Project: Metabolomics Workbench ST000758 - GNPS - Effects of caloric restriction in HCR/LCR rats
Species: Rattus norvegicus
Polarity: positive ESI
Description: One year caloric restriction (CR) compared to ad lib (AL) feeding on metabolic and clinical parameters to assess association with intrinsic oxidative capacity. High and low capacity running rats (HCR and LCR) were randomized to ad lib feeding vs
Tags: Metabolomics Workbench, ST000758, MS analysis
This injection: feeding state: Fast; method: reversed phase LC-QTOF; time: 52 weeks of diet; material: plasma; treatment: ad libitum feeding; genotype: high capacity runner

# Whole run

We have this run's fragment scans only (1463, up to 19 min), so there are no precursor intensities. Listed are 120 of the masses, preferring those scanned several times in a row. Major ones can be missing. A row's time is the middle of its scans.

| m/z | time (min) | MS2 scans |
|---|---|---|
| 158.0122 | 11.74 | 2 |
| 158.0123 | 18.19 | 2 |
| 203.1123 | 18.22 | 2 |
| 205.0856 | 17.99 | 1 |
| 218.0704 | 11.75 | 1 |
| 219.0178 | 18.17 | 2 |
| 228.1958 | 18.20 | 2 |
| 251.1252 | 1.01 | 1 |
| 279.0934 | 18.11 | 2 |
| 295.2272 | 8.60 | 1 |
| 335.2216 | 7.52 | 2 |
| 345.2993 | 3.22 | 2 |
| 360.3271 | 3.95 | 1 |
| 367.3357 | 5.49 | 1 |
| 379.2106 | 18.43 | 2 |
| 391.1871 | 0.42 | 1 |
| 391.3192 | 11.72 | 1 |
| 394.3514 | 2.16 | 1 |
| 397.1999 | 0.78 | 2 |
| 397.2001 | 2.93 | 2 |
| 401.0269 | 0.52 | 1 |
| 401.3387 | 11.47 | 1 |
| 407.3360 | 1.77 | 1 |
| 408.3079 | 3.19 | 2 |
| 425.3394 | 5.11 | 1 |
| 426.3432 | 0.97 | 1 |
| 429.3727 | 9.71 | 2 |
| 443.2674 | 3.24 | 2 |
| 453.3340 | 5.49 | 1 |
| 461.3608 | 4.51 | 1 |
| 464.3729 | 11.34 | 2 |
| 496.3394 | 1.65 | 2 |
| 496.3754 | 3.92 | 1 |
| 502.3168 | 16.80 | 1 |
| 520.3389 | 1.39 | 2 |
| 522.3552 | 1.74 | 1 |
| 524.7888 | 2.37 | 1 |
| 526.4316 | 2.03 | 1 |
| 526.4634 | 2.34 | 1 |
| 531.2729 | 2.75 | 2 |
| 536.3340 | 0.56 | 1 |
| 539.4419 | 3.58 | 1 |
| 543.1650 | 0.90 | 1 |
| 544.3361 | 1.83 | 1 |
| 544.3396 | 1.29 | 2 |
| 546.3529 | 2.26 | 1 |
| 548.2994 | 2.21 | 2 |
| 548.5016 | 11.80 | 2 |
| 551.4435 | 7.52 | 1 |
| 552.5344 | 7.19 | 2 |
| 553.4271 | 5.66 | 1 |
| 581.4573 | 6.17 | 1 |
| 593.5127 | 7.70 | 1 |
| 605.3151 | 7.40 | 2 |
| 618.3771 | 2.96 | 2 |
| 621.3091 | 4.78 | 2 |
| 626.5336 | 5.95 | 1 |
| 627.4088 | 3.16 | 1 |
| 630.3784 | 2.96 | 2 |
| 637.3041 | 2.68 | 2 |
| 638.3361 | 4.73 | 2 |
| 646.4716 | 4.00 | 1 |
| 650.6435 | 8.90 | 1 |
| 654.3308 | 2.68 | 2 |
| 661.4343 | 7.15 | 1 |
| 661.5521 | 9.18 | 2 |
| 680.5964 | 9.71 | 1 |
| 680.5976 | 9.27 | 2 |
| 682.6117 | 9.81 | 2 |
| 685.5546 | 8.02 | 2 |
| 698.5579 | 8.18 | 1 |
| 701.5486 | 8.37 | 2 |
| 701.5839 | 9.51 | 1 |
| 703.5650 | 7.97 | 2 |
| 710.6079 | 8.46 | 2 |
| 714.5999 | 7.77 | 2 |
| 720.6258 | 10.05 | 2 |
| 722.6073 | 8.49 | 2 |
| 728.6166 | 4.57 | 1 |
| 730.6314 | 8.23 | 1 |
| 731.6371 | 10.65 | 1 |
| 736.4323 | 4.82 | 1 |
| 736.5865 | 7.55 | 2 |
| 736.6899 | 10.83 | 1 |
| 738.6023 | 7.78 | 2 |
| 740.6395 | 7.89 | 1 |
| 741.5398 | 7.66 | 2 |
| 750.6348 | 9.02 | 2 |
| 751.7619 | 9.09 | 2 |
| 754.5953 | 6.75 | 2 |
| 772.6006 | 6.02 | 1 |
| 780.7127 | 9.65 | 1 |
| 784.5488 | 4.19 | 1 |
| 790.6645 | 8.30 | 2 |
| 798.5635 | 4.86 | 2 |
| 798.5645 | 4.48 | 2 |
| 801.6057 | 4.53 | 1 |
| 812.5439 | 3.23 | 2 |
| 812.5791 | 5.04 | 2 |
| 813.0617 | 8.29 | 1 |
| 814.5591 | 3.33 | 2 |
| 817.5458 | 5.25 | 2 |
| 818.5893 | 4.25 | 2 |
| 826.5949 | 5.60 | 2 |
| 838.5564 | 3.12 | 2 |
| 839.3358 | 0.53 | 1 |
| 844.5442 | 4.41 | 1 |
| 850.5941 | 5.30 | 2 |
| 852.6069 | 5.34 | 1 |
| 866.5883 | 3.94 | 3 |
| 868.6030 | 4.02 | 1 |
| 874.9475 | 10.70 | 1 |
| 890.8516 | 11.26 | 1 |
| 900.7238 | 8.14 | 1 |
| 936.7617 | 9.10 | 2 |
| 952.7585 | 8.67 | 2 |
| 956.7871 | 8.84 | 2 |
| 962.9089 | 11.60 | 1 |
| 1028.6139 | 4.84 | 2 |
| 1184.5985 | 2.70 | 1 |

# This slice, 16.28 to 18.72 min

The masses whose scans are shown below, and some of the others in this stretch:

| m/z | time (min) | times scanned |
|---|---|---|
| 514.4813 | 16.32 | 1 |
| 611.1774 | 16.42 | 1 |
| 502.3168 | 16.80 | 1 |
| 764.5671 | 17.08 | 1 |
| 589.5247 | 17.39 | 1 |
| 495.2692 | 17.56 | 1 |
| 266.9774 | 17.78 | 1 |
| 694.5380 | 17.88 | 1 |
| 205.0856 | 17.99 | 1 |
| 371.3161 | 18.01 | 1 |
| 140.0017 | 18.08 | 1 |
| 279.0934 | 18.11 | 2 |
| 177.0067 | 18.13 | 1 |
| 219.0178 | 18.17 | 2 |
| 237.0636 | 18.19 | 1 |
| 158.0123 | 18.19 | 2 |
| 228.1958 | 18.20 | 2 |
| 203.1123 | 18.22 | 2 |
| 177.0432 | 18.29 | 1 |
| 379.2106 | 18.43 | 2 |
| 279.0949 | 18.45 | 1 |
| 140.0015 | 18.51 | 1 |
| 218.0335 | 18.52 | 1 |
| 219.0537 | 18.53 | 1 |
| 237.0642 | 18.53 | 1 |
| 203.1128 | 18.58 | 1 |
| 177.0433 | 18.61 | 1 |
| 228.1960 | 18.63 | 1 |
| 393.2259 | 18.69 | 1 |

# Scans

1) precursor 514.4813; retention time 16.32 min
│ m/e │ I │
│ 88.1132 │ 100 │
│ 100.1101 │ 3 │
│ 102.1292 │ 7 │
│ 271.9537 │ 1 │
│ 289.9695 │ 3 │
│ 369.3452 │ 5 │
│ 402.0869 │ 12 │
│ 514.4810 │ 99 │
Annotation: Fragments with one fitting formula: 88.1132 C5H14N+. Formula candidates: C31H64NO4+ 0.56.

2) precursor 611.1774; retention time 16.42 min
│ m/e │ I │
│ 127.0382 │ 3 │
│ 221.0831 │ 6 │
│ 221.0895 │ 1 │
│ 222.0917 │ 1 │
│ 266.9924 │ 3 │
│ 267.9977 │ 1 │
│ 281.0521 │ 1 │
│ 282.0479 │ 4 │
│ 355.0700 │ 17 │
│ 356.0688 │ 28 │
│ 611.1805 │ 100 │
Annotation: Reads as siloxane background ion.

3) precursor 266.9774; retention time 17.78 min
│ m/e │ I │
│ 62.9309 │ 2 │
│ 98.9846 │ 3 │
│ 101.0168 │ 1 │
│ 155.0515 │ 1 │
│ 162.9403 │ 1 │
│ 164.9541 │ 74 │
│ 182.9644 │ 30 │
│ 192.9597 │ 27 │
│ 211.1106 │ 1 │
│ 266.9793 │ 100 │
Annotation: Reads as inorganic or metal-containing ion.

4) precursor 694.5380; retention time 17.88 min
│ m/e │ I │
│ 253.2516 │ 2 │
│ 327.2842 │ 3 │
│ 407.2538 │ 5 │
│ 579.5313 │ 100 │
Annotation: Ion formula probably C37H77NO8P+. Another ion of the same compound would help confirm this.

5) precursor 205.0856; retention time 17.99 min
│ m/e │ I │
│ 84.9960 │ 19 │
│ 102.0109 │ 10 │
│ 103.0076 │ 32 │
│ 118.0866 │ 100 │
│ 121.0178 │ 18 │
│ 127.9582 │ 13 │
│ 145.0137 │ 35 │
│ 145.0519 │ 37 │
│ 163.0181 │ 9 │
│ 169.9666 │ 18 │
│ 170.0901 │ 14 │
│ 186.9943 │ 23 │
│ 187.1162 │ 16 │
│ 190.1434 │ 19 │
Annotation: No confident match or formula.

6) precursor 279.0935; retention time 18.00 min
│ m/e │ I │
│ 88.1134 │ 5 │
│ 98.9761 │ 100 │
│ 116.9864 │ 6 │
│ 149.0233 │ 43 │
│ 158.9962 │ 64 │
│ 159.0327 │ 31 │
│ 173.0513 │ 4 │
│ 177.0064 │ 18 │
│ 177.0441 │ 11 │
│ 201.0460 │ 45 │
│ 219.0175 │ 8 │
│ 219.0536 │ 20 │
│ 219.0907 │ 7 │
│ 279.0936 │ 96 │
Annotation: The ion is C18H16OP+. Much of the strong signal is not assigned to this ion.

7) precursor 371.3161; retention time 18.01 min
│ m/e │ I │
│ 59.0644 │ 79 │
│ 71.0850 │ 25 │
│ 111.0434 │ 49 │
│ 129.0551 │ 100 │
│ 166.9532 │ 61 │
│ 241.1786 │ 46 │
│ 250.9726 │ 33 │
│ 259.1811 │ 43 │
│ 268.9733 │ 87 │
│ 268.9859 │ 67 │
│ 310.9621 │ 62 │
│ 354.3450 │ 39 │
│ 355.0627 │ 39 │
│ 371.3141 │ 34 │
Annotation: The ion is C22H43O4+. A better scan would help confirm this.

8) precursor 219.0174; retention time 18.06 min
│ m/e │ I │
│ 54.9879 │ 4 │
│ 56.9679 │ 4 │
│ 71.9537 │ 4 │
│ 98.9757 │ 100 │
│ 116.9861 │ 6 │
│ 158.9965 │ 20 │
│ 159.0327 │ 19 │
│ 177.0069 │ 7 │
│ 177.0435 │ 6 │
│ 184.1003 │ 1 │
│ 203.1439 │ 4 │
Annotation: Reads as metal adduct ion.

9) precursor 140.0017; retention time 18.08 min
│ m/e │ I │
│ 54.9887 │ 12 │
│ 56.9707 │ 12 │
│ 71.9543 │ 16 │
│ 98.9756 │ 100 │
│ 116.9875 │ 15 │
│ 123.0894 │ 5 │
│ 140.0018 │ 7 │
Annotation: Reads as inorganic or metal-containing ion.

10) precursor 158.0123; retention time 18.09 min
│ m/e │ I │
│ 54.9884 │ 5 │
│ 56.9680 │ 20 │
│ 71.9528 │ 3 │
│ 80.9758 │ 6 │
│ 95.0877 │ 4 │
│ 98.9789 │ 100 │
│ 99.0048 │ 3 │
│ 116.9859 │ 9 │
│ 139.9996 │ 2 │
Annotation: Reads as inorganic or metal-containing ion.

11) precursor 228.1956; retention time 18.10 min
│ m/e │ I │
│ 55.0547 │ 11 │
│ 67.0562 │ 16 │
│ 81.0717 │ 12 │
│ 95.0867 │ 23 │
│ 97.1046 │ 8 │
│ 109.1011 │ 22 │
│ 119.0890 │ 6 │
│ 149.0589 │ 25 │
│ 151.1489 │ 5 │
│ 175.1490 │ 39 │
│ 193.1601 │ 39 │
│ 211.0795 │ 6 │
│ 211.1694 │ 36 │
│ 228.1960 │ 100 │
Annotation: The ion is C13H26NO2+. Class: Fatty Acyls.
Annotated peaks:
- m/z 228.1960 precursor
- m/z 211.1694 C13H23O2+
- m/z 193.1601 C13H21O+
- m/z 175.1490 C13H19+
- m/z 151.1489 C11H19+
- m/z 109.1011 C8H13+
- m/z 55.0547 C4H7+

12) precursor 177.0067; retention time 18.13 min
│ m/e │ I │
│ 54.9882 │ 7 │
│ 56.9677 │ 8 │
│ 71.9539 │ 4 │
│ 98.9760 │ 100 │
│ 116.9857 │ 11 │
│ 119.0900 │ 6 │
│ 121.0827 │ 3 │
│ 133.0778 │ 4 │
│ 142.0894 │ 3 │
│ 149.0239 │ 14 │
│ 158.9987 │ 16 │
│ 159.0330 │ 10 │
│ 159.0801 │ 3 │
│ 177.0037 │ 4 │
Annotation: Reads as metal adduct ion.

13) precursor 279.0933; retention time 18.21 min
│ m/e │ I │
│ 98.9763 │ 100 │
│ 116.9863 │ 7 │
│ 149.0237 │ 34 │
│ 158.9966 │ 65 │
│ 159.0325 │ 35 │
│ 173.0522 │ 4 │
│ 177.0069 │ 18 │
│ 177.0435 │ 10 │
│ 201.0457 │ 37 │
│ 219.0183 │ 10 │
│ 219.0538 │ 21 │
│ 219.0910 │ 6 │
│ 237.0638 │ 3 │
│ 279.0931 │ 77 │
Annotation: The ion is C18H16OP+. Much of the strong signal is not assigned to this ion.

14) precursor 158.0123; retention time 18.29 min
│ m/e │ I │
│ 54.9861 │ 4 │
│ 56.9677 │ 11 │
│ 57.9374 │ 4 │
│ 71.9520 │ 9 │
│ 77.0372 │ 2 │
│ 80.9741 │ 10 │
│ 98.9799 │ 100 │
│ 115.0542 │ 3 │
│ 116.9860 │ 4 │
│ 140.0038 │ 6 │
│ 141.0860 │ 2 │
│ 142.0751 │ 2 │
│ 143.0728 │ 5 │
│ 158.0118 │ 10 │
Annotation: Reads as inorganic or metal-containing ion.

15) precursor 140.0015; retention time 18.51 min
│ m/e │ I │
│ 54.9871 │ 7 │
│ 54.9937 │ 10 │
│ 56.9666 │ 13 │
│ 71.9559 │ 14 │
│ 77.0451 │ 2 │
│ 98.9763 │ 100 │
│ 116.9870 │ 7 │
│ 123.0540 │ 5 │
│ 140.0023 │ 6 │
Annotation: Reads as inorganic or metal-containing ion.

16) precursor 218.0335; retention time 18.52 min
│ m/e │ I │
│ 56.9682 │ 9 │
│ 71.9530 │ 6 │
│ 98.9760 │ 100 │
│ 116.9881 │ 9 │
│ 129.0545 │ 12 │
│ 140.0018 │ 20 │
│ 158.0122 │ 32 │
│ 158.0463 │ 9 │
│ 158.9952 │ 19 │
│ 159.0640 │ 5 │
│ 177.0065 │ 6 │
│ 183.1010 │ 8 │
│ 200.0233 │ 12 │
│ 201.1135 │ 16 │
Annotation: Likely calcium adduct ion: CaC6H12NO5+.

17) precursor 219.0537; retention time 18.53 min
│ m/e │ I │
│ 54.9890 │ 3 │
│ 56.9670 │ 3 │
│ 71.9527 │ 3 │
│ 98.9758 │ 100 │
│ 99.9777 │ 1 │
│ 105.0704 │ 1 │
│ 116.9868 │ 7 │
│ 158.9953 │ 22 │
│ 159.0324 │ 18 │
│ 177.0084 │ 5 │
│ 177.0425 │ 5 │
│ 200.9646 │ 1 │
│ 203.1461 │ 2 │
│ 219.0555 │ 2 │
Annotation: Reads as metal adduct ion.

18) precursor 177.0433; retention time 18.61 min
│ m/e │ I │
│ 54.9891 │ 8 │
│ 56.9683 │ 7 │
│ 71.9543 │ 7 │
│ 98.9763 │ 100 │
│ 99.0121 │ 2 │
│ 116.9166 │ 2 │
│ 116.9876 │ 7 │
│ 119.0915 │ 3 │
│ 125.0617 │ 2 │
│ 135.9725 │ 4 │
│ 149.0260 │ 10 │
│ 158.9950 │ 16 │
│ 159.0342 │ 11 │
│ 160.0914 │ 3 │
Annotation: Reads as metal adduct ion.

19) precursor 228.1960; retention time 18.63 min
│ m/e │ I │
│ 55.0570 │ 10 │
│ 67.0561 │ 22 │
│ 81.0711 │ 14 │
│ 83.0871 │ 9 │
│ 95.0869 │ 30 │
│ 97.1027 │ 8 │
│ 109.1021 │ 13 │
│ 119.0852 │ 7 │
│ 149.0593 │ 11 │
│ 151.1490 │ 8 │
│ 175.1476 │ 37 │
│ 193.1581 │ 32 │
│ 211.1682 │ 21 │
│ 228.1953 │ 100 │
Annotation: The ion is C13H26NO2+.

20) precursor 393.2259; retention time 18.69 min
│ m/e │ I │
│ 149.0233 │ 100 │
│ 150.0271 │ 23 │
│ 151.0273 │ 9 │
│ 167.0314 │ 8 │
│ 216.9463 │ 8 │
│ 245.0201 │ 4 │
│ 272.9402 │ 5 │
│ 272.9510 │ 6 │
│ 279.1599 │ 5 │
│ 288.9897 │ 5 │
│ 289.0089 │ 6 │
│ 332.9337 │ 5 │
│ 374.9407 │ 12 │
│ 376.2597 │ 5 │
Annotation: Likely formula C22H32O6 ([M+H]+, ion C22H33O6+).
Annotated peaks:
- m/z 279.1599 C16H23O4+
- m/z 149.0233 C8H5O3+

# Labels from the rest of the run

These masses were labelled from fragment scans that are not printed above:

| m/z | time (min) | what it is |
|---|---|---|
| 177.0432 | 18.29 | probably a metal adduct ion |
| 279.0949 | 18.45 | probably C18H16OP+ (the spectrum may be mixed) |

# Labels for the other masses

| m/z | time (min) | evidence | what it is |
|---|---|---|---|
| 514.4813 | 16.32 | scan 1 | unknown |
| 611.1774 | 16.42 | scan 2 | probably a siloxane background ion |
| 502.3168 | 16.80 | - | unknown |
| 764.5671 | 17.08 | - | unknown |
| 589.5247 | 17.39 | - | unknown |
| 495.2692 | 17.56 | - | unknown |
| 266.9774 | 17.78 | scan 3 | probably an inorganic or metal-containing ion |
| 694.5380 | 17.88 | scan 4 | tentatively C37H77NO8P+ |
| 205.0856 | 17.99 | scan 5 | unknown |
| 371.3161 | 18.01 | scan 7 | probably C22H43O4+ |
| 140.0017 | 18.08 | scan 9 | probably an inorganic or metal-containing ion |
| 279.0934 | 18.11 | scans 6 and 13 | probably C18H16OP+ (the spectrum may be mixed) |
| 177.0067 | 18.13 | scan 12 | probably a metal adduct ion |
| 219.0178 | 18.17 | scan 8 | probably a metal adduct ion |
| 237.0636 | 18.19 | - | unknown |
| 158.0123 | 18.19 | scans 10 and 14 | probably an inorganic or metal-containing ion |
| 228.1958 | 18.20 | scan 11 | C13H26NO2+ |
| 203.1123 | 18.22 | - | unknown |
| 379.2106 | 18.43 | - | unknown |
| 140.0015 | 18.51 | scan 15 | probably an inorganic or metal-containing ion |
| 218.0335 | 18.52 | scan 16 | probably a calcium adduct ion |
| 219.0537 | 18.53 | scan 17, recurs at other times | probably a metal adduct ion (perhaps background, or a peak's tail) |
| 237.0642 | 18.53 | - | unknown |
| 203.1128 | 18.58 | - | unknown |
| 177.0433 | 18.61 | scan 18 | probably a metal adduct ion |
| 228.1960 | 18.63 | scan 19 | probably C13H26NO2+ |
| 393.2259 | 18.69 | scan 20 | probably C22H32O6 [M+H]+ |